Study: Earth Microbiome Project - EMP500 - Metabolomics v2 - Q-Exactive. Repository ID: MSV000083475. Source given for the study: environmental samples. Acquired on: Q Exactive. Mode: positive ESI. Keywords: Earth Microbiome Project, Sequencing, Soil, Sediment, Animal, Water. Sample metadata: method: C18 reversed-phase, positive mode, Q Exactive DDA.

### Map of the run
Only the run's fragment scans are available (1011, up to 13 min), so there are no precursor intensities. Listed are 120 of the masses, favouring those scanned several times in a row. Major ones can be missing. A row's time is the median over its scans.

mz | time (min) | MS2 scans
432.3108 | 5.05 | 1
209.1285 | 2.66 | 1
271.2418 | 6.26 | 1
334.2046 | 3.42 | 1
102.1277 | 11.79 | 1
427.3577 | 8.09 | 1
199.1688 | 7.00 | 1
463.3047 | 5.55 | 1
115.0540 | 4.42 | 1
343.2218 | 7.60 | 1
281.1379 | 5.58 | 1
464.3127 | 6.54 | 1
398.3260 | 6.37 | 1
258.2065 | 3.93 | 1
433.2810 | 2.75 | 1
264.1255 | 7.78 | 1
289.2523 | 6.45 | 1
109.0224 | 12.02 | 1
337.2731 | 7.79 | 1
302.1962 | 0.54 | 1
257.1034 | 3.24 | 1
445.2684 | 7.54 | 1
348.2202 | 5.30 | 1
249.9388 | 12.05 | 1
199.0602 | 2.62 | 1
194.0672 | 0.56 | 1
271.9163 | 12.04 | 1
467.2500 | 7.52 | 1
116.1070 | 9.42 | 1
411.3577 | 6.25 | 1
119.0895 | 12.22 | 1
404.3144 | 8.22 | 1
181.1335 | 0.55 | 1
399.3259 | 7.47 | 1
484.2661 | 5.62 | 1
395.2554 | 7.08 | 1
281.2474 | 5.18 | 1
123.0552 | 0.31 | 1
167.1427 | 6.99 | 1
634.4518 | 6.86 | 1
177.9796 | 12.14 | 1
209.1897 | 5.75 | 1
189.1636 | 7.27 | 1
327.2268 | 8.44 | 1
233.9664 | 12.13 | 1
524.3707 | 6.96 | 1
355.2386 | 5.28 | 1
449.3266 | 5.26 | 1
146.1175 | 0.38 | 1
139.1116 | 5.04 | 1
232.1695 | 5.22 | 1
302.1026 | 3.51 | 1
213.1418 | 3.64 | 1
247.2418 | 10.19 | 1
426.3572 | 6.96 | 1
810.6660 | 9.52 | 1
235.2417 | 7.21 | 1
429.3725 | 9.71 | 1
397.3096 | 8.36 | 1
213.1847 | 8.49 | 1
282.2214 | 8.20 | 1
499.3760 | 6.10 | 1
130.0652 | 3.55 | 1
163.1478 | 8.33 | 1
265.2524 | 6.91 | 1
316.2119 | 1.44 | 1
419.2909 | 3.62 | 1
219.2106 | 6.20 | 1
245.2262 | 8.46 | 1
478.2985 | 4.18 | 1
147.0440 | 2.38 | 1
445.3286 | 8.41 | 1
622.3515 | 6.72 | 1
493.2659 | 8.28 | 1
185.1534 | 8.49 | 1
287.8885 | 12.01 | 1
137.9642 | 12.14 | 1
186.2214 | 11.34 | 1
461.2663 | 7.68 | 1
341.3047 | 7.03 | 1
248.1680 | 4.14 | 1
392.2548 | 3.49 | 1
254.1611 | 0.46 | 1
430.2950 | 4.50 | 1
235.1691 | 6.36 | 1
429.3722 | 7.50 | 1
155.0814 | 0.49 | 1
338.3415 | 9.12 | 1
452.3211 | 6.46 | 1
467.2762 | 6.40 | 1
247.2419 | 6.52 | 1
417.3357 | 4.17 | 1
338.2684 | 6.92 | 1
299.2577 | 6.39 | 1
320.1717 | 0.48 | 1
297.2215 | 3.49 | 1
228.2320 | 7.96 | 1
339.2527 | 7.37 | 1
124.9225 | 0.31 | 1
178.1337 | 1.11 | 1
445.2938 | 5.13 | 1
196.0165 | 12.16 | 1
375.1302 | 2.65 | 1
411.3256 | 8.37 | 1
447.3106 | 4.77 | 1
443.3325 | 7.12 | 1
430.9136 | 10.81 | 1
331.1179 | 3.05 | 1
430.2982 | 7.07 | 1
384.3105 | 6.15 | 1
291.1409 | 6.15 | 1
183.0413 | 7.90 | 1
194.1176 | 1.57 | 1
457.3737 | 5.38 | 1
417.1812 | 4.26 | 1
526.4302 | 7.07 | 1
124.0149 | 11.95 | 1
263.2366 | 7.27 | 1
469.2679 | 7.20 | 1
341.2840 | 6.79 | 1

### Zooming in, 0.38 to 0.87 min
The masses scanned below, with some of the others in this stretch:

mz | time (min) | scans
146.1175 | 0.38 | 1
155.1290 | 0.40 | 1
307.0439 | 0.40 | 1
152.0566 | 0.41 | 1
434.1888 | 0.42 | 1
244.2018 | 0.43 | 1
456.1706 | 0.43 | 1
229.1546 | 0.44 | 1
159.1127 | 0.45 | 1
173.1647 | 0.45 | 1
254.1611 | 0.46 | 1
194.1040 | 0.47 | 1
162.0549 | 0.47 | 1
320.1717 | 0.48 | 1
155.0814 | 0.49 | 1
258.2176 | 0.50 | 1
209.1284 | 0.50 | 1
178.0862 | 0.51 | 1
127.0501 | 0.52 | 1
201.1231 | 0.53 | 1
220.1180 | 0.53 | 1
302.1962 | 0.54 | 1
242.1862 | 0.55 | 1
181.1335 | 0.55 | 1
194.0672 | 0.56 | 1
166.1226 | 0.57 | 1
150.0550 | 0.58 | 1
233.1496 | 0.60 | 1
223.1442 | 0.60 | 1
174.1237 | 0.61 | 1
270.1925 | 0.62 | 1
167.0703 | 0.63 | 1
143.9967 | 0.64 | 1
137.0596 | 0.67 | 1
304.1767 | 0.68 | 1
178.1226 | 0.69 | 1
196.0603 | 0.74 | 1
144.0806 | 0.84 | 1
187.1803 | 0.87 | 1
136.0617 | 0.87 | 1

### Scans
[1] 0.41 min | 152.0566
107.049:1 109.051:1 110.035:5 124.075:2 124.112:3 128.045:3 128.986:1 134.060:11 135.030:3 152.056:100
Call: Ion formula C5H6N5O+; adduct and structure open.

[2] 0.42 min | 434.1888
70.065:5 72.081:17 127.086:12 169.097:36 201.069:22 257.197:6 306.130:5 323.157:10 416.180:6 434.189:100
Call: Ion C17H32N5O4S2+, likely [M+H]+ of C17H31N5O4S2; structure open. (p = 0.87).
Assigned peaks: 70.065 = C4H8N+ | 72.081 = C4H10N+ | 127.086 = C6H11N2O+ | 169.097 = C8H13N2O2+ | 257.197 = C12H25N4O2+ (C5H7NO2S2 lost) | 306.130 = C12H24N3O2S2+ (C5H8N2O2 lost) | 323.157 = C12H27N4O2S2+ (C5H5NO2 lost) | 434.189 = C17H32N5O4S2+ precursor

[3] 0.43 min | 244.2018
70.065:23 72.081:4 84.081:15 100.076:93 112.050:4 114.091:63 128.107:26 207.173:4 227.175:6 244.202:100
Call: Ion formula C12H26N3O2+; adduct and structure open. (p = 1.00).
Assigned peaks: 70.065 = C4H8N+ (C8H18N2O2 lost) | 84.081 = C5H10N+ (C7H16N2O2 lost) | 100.076 = C5H10NO+ (C7H16N2O lost) | 112.050 = C4H6N3O+ | 114.091 = C6H12NO+ (C6H14N2O lost) | 128.107 = C7H14NO+ (C5H12N2O lost) | 227.175 = C12H23N2O2+ (NH3 lost) | 244.202 = C12H26N3O2+ precursor

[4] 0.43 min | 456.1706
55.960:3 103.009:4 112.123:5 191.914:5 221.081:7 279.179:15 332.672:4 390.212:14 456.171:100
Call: Elutes with scan 2, and the two masses fit one molecule, C17H31N5O4S2, as [M+H]+ there and [M+Na]+ here. The ion is then C17H31N5NaO4S2+.
Assigned peaks: 279.179 = C12H24N4NaO2+ (C5H7NO2S2 lost) | 390.212 = C17H29N5NaO4+ (H2S2 lost) | 456.171 = C17H31N5NaO4S2+ precursor

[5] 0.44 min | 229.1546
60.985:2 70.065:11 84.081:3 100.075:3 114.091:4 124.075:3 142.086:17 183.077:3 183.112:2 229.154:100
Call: Tentatively Tmap, CC(C(=O)N1CCCC1C(=O)[O-])[N+](C)(C)C (C11H21N2O3, [M]+). (p = 0.66).
Assigned peaks: 70.065 = C4H8N+ (C7H13NO3 lost) | 84.081 = C5H10N+ (C6H11NO3 lost) | 100.075 = C5H10NO+ (C6H11NO2 lost) | 114.091 = C6H12NO+ (C5H9NO2 lost) | 124.075 = C7H10NO+ (C4H11NO2 lost) | 142.086 = C7H12NO2+ (C4H9NO lost) | 183.112 = C9H15N2O2+ (C2H6O lost) | 229.154 = C11H21N2O3+ precursor
Chance of each structure for C11H20N2O3 [M]+: Tmap, CC(C(=O)N1CCCC1C(=O)[O-])[N+](C)(C)C, p=66% | something else, p=34%

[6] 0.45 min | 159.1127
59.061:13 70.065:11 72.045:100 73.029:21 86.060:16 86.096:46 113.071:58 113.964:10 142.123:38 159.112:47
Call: Ion C7H15N2O2+, likely [M+H]+ of C7H14N2O2; structure open. (p = 0.82).
Assigned peaks: 59.061 = C2H7N2+ (C5H8O2 lost) | 70.065 = C4H8N+ (C3H7NO2 lost) | 72.045 = C3H6NO+ (C4H9NO lost) | 73.029 = C3H5O2+ (C4H10N2 lost) | 86.060 = C4H8NO+ (C3H7NO lost) | 86.096 = C5H12N+ (C2H3NO2 lost) | 113.071 = C5H9N2O+ (C2H6O lost) | 159.112 = C7H15N2O2+ precursor

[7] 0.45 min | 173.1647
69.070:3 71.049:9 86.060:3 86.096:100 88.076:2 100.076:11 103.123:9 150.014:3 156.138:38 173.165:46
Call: Ion C9H21N2O+, likely [M+H]+ of C9H20N2O; structure open. (p = 0.99).
Assigned peaks: 71.049 = C4H7O+ (C5H14N2 lost) | 86.096 = C5H12N+ (C4H9NO lost) | 100.076 = C5H10NO+ (C4H11N lost) | 103.123 = C5H15N2+ (C4H6O lost) | 156.138 = C9H18NO+ (NH3 lost) | 173.165 = C9H21N2O+ precursor
Chance of each structure for C9H20N2O [M+H]+: N-(5-aminopentyl)butanamide, CCCC(=O)NCCCCCN (in silico), p=11% | N-(5-aminopentyl)-2-methylpropanamide, CC(C)C(=O)NCCCCCN, p=5% | something else, p=84%

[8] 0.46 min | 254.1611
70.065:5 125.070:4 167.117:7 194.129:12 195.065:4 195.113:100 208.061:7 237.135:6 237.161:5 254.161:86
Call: [M+H]+ of C11H19N5O2; a weak lead is Verpacamide A, NC(N)=NCCCC1NC(=O)C2CCCN2C1=O or something close to it. (p = 0.59).
Assigned peaks: 70.065 = C4H8N+ (C7H12N4O2 lost) | 125.070 = C6H9N2O+ (C5H11N3O lost) | 167.117 = C9H15N2O+ (C2H5N3O lost) | 194.129 = C10H16N3O+ (CH4N2O lost) | 195.113 = C10H15N2O2+ (CH5N3 lost) | 237.135 = C11H17N4O2+ (NH3 lost) | 254.161 = C11H20N5O2+ precursor

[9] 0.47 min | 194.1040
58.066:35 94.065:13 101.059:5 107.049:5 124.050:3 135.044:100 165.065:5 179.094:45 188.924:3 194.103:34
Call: Ion formula C8H12N5O+; adduct and structure open.

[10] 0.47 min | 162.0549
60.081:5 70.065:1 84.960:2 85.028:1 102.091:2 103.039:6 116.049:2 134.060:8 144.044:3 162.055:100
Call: Best ion formula, uncertain: C9H8NO2+.

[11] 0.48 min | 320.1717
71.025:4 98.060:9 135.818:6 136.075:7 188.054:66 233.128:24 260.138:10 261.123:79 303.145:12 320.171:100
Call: [M+H]+ of C15H21N5O3; a weak lead is N=C(N)NCCCC1NC(=O)C(Cc2ccc(O)cc2)NC1=O or something close to it. (p = 0.69).
Assigned peaks: 98.060 = C5H8NO+ | 136.075 = C8H10NO+ (C7H12N4O2 lost) | 233.128 = C13H17N2O2+ (C2H5N3O lost) | 261.123 = C14H17N2O3+ (CH5N3 lost) | 303.145 = C15H19N4O3+ (NH3 lost) | 320.171 = C15H22N5O3+ precursor

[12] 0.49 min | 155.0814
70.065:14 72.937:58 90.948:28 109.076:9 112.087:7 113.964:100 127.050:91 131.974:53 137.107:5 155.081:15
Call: Likely inorganic or metal-containing ion. (p = 0.80)

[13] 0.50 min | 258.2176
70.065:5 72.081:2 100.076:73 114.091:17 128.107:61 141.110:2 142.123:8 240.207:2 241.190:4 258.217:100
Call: Ion C13H28N3O2+, likely [M+H]+ of C13H27N3O2; structure open. (p = 0.87).
Assigned peaks: 70.065 = C4H8N+ (C9H20N2O2 lost) | 100.076 = C5H10NO+ (C8H18N2O lost) | 114.091 = C6H12NO+ (C7H16N2O lost) | 128.107 = C7H14NO+ (C6H14N2O lost) | 142.123 = C8H16NO+ (C5H12N2O lost) | 241.190 = C13H25N2O2+ (NH3 lost) | 258.217 = C13H28N3O2+ precursor
Chance of each structure for C13H27N3O2 [M+H]+: CCCC(=O)NCCCCNCCCNC(C)=O (in silico), p=12% | CCCC(=O)NCCCNCCCCNC(C)=O (in silico), p=7% | something else, p=81%

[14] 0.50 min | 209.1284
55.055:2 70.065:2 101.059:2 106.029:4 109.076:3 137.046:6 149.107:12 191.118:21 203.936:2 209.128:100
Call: Ion formula C11H17N2O2+; adduct and structure open. (p = 0.99).
Assigned peaks: 55.055 = C4H7+ (C7H10N2O2 lost) | 70.065 = C4H8N+ (C7H9NO2 lost) | 101.059 = C5H9O2+ (C6H8N2 lost) | 106.029 = C6H4NO+ (C5H13NO lost) | 109.076 = C6H9N2+ (C5H8O2 lost) | 149.107 = C9H13N2+ (C2H4O2 lost) | 191.118 = C11H15N2O+ (H2O lost) | 209.128 = C11H17N2O2+ precursor

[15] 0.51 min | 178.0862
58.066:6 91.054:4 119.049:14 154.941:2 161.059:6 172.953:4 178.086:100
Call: Ion formula C10H12NO2+; adduct and structure open. (p = 0.99).
Assigned peaks: 58.066 = C3H8N+ (C7H4O2 lost) | 91.054 = C7H7+ (C3H5NO2 lost) | 119.049 = C8H7O+ (C2H5NO lost) | 161.059 = C10H9O2+ (NH3 lost) | 178.086 = C10H12NO2+ precursor
Chance of each structure for C10H13NO3 [M+H-H2O]+: N-Acetyldopamine, CC(=O)NCCc1ccc(O)c(O)c1, p=28% | something else, p=72%

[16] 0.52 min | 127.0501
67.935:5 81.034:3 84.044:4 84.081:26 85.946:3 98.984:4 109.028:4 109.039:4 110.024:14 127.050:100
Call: Ion formula C5H7N2O2+; adduct and structure open. This scan alone may not settle the call.

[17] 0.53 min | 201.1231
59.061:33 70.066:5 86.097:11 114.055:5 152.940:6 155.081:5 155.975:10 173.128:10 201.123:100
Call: Best ion formula, uncertain: C9H17N2O3+. (p = 0.87).
Assigned peaks: 59.061 = C2H7N2+ (C7H10O3 lost) | 70.066 = C4H8N+ (C5H9NO3 lost) | 86.097 = C5H12N+ (C4H5NO3 lost) | 114.055 = C5H8NO2+ (C4H9NO lost) | 155.081 = C7H11N2O2+ (C2H6O lost) | 173.128 = C8H17N2O2+ (CO lost) | 201.123 = C9H17N2O3+ precursor
Chance of each structure for C9H16N2O3 [M+H]+: 4-butan-2-yl-2-methyl-5-oxoimidazolidine-2-carboxylic acid, CCC(C)C1NC(C)(C(=O)O)NC1=O, p=16% | Cyclo-(Ile-Ser), CCC(C)C1NC(=O)C(CO)NC1=O, p=15% | 5-butan-2-yl-6-oxopiperazine-2-carboxylic acid, CCC(C)C1NCC(C(=O)O)NC1=O, p=9% | 5-butyl-6-oxopiperazine-2-carboxylic acid, CCCCC1NCC(C(=O)O)NC1=O, p=5% | something else, p=55%

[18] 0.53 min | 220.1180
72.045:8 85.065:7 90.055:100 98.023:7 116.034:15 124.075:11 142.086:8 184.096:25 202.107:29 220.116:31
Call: [M+H]+, C9H17NO5, CC(C)(CO)C(O)C(=O)NCCC(=O)O, pantothenic acid [level 2].
Assigned peaks: 72.045 = C3H6NO+ (C6H12O4 lost) | 85.065 = C5H9O+ (C4H9NO4 lost) | 90.055 = C3H8NO2+ (C6H10O3 lost) | 98.023 = C4H4NO2+ | 116.034 = C4H6NO3+ from *C(=O)NCCC(=O)O | 124.075 = C7H10NO+ | 142.086 = C7H12NO2+ (C2H6O3 lost) | 184.096 = C9H14NO3+ (2 H2O lost) | 202.107 = C9H16NO4+ (H2O lost) | 220.116 = C9H18NO5+ precursor

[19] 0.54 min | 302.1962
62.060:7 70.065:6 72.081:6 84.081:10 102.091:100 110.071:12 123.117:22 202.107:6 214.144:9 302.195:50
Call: Tentatively CC1(C)CC(OC(=O)CCC(=O)O)CC(C)(C)N1CCO (C15H27NO5, [M+H]+). (p = 0.61).
Assigned peaks: 62.060 = C2H8NO+ | 70.065 = C4H8N+ | 72.081 = C4H10N+ | 84.081 = C5H10N+ | 102.091 = C5H12NO+ | 123.117 = C9H15+ (C6H13NO5 lost) | 202.107 = C9H16NO4+ (C6H12O lost) | 214.144 = C11H20NO3+ (C4H8O2 lost) | 302.195 = C15H28NO5+ precursor
Chance of each structure for C15H27NO5 [M+H]+: CC1(C)CC(OC(=O)CCC(=O)O)CC(C)(C)N1CCO, p=61% | CC1(C)CC(O)CC(C)(C)N1CCOC(=O)CCC(=O)O, p=5% | CCON1C(C)(C)CC(OC(=O)CCC(=O)O)CC1(C)C, p=4% | CC(O)N1C(C)(C)CC(OC(=O)CCC(=O)O)CC1(C)C, p=3% | something else, p=27%

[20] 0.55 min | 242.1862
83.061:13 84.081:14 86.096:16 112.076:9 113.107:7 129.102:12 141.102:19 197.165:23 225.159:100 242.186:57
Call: Ion C12H24N3O2+, likely [M+H]+ of C12H23N3O2; structure open. (p = 0.72).
Assigned peaks: 83.061 = C4H7N2+ (C8H17NO2 lost) | 84.081 = C5H10N+ (C7H14N2O2 lost) | 86.096 = C5H12N+ (C7H12N2O2 lost) | 112.076 = C6H10NO+ (C6H14N2O lost) | 113.107 = C6H13N2+ (C6H11NO2 lost) | 129.102 = C6H13N2O+ (C6H11NO lost) | 141.102 = C7H13N2O+ (C5H11NO lost) | 197.165 = C11H21N2O+ (CH3NO lost) | 225.159 = C12H21N2O2+ (NH3 lost) | 242.186 = C12H24N3O2+ precursor
Chance of each structure for C12H23N3O2 [M+H]+: 3-(4-aminobutyl)-6-(2-methylpropyl)piperazine-2,5-dione, CC(C)CC1NC(=O)C(CCCCN)NC1=O, p=40% | 3-(4-aminobutyl)-6-[(2S)-butan-2-yl]piperazine-2,5-dione, CCC(C)C1NC(=O)C(CCCCN)NC1=O (in silico), p=10% | something else, p=50%

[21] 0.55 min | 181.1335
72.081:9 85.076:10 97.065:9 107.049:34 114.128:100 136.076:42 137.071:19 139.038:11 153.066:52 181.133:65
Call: Ion C10H17N2O+, likely [M+H]+ of C10H16N2O; structure open. (p = 0.87).
Assigned peaks: 72.081 = C4H10N+ (C6H7NO lost) | 85.076 = C4H9N2+ (C6H8O lost) | 97.065 = C6H9O+ (C4H8N2 lost) | 107.049 = C7H7O+ (C3H10N2 lost) | 114.128 = C7H16N+ (C3HNO lost) | 136.076 = C8H10NO+ (C2H7N lost) | 137.071 = C7H9N2O+ (C3H8 lost) | 181.133 = C10H17N2O+ precursor

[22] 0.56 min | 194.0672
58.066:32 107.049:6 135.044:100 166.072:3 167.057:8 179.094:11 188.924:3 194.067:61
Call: Best ion formula, uncertain: C7H8N5O2+. Another ion of the same compound would help confirm this.

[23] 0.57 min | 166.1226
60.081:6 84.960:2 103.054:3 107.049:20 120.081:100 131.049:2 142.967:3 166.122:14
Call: Ion formula C10H16NO+; adduct and structure open. (p = 0.98).
Assigned peaks: 60.081 = C3H10N+ (C7H6O lost) | 107.049 = C7H7O+ (C3H9N lost) | 120.081 = C8H10N+ (C2H6O lost) | 166.122 = C10H16NO+ precursor

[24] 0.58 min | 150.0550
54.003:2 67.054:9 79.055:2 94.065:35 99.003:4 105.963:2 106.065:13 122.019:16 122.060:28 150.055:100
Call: Ion formula C8H8NO2+; adduct and structure open. (p = 1.00).
Assigned peaks: 67.054 = C5H7+ (C3HNO2 lost) | 79.055 = C6H7+ (C2HNO2 lost) | 94.065 = C6H8N+ (C2O2 lost) | 106.065 = C7H8N+ (CO2 lost) | 122.060 = C7H8NO+ (CO lost) | 150.055 = C8H8NO2+ precursor

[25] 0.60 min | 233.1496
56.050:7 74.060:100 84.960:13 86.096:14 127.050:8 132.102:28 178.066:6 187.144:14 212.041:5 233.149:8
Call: Ion C10H21N2O4+, likely [M+H]+ of C10H20N2O4; structure open. (p = 0.97).
Assigned peaks: 56.050 = C3H6N+ (C7H15NO4 lost) | 74.060 = C3H8NO+ (C7H13NO3 lost) | 86.096 = C5H12N+ (C5H9NO4 lost) | 127.050 = C5H7N2O2+ | 132.102 = C6H14NO2+ (C4H7NO2 lost) | 187.144 = C9H19N2O2+ (CH2O2 lost) | 233.149 = C10H21N2O4+ precursor

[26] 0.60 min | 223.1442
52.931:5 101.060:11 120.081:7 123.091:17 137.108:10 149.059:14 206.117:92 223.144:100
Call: Ion formula C12H19N2O2+; adduct and structure open. (p = 0.99).
Assigned peaks: 101.060 = C5H9O2+ (C7H10N2 lost) | 120.081 = C8H10N+ (C4H9NO2 lost) | 123.091 = C7H11N2+ (C5H8O2 lost) | 137.108 = C8H13N2+ (C4H6O2 lost) | 149.059 = C9H9O2+ (C3H10N2 lost) | 206.117 = C12H16NO2+ (NH3 lost) | 223.144 = C12H19N2O2+ precursor

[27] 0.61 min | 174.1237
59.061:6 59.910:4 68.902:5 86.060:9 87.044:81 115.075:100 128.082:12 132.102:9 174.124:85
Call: Ion C7H16N3O2+, likely [M+H]+ of C7H15N3O2; structure open. (p = 0.99).
Assigned peaks: 59.061 = C2H7N2+ (C5H9NO2 lost) | 86.060 = C4H8NO+ (C3H8N2O lost) | 87.044 = C4H7O2+ (C3H9N3 lost) | 115.075 = C6H11O2+ (CH5N3 lost) | 128.082 = C5H10N3O+ (C2H6O lost) | 132.102 = C6H14NO2+ (CH2N2 lost) | 174.124 = C7H16N3O2+ precursor
Chance of each structure for C7H15N3O2 [M+H]+: ethyl 4-(diaminomethylideneamino)butanoate, CCOC(=O)CCCNC(=N)N (in silico), p=17% | something else, p=83%

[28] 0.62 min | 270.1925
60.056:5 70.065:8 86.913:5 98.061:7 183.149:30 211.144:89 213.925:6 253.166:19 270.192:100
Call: Ion C12H24N5O2+, likely [M+H]+ of C12H23N5O2; structure open. (p = 0.95).
Assigned peaks: 70.065 = C4H8N+ | 98.061 = C5H8NO+ (C7H16N4O lost) | 183.149 = C10H19N2O+ (C2H5N3O lost) | 211.144 = C11H19N2O2+ (CH5N3 lost) | 253.166 = C12H21N4O2+ (NH3 lost) | 270.192 = C12H24N5O2+ precursor
Chance of each structure for C12H23N5O2 [M+H]+: cyclo(L-Leu-Arg), CC(C)CC1NC(=O)C(CCCNC(=N)N)NC1=O, p=44% | CCC(C)C1NC(=O)C(CCCNC(=N)N)NC1=O (in silico), p=7% | something else, p=49%

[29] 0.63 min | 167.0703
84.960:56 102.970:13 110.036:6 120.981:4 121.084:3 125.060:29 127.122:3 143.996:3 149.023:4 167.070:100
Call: Ion C9H11O3+, likely [M+H]+ of C9H10O3; structure open.

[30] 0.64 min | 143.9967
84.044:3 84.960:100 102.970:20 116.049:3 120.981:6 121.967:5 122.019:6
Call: Likely inorganic or metal-containing ion. (p = 0.80)

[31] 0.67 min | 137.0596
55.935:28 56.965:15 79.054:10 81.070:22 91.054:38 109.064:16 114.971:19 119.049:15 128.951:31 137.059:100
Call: Ion formula C8H9O2+; adduct and structure open. (p = 0.97).
Assigned peaks: 79.054 = C6H7+ (C2H2O2 lost) | 81.070 = C6H9+ (C2O2 lost) | 91.054 = C7H7+ (CH2O2 lost) | 109.064 = C7H9O+ (CO lost) | 119.049 = C8H7O+ (H2O lost) | 137.059 = C8H9O2+ precursor

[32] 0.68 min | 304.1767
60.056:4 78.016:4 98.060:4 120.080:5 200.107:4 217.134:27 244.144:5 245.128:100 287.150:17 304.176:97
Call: Likely N=C(N)NCCCC1NC(=O)C(Cc2ccccc2)NC1=O or a close isomer (C15H21N5O2, [M+H]+). (p = 0.74).
Assigned peaks: 98.060 = C5H8NO+ | 120.080 = C8H10N+ (C7H12N4O2 lost) | 200.107 = C13H14NO+ (C2H8N4O lost) | 217.134 = C13H17N2O+ (C2H5N3O lost) | 244.144 = C14H18N3O+ (CH4N2O lost) | 245.128 = C14H17N2O2+ (CH5N3 lost) | 287.150 = C15H19N4O2+ (NH3 lost) | 304.176 = C15H22N5O2+ precursor

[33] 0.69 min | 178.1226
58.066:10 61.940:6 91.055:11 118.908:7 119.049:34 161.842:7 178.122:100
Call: Ion formula C11H16NO+; adduct and structure open. (p = 1.00).
Assigned peaks: 58.066 = C3H8N+ (C8H8O lost) | 91.055 = C7H7+ (C4H9NO lost) | 119.049 = C8H7O+ (C3H9N lost) | 178.122 = C11H16NO+ precursor
Chance of each structure for C11H16NO [M]+: (3-formylphenyl)methyl-trimethylazanium, C[N+](C)(C)Cc1cccc(C=O)c1, p=34% | (2-formylphenyl)methyl-trimethylazanium, C[N+](C)(C)Cc1ccccc1C=O, p=27% | trimethyl(phenacyl)azanium, C[N+](C)(C)CC(=O)c1ccccc1, p=16% | (4-formylphenyl)methyl-trimethylazanium, C[N+](C)(C)Cc1ccc(C=O)cc1, p=4% | something else, p=19%

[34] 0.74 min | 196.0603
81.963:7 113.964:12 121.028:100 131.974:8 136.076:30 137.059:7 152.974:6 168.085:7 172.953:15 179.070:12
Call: Ion formula C9H10NO4+; adduct and structure open. Another ion of the same compound would help confirm this. (p = 0.93).
Assigned peaks: 121.028 = C7H5O2+ (C2H5NO2 lost) | 137.059 = C8H9O2+ (CHNO2 lost)

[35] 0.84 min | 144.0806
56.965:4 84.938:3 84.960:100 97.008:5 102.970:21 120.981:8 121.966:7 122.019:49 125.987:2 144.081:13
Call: Best ion formula, uncertain: C10H10N+. This scan alone may not settle the call. Some main peaks are unassigned, so the spectrum may be mixed.

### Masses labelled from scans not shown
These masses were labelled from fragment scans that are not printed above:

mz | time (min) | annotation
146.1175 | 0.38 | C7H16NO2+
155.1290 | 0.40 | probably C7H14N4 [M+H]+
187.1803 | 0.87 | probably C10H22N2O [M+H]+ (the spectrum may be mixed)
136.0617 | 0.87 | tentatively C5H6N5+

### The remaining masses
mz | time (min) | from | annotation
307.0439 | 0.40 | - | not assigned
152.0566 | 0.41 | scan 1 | probably C5H6N5O+
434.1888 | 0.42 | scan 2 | probably C17H31N5O4S2 [M+H]+
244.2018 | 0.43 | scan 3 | C12H26N3O2+
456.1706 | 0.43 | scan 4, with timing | probably [M+Na]+ of the molecule that gives 434.1888 (C17H31N5O4S2)
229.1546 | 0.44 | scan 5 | tentatively Tmap, C11H21N2O3 [M]+
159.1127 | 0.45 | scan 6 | probably C7H14N2O2 [M+H]+
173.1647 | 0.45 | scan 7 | probably C9H20N2O [M+H]+
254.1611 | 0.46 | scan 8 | tentatively Verpacamide A or an isomer, C11H19N5O2 [M+H]+
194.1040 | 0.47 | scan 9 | probably C8H12N5O+
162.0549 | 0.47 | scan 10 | tentatively C9H8NO2+
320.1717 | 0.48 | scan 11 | tentatively N=C(N)NCCCC1NC(=O)C(Cc2ccc(O)cc2)NC1=O or an isomer, C15H21N5O3 [M+H]+
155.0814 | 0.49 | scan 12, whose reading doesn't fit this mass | not assigned
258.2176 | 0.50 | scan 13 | probably C13H27N3O2 [M+H]+
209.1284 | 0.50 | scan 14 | C11H17N2O2+
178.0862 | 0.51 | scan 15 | C10H12NO2+
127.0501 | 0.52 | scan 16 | probably C5H7N2O2+
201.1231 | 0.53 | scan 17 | tentatively C9H17N2O3+
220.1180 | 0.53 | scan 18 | putatively pantothenic acid, C9H17NO5 [M+H]+
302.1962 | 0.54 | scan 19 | tentatively CC1(C)CC(OC(=O)CCC(=O)O)CC(C)(C)N1CCO, C15H27NO5 [M+H]+, usually a lab contaminant
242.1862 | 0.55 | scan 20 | probably C12H23N3O2 [M+H]+
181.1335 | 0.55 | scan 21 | probably C10H16N2O [M+H]+
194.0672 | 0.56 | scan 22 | tentatively C7H8N5O2+
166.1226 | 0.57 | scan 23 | C10H16NO+
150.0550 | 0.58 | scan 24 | C8H8NO2+
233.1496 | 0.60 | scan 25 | probably C10H20N2O4 [M+H]+
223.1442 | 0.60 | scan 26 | C12H19N2O2+
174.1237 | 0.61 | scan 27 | probably C7H15N3O2 [M+H]+
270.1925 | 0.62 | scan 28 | probably C12H23N5O2 [M+H]+
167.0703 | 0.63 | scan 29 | probably C9H10O3 [M+H]+
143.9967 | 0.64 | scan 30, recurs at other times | probably an inorganic or metal-containing ion (perhaps background, or a peak's tail)
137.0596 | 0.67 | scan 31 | C8H9O2+
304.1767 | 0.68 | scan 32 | likely N=C(N)NCCCC1NC(=O)C(Cc2ccccc2)NC1=O or an isomer, C15H21N5O2 [M+H]+
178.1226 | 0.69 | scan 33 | C11H16NO+
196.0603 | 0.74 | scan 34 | probably C9H10NO4+
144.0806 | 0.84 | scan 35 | tentatively C10H10N+ (the spectrum may be mixed)

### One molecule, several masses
- At 0.42 min, 2 masses probably come from one molecule, C17H31N5O4S2: 434.1888 [M+H]+ and 456.1706 [M+Na]+.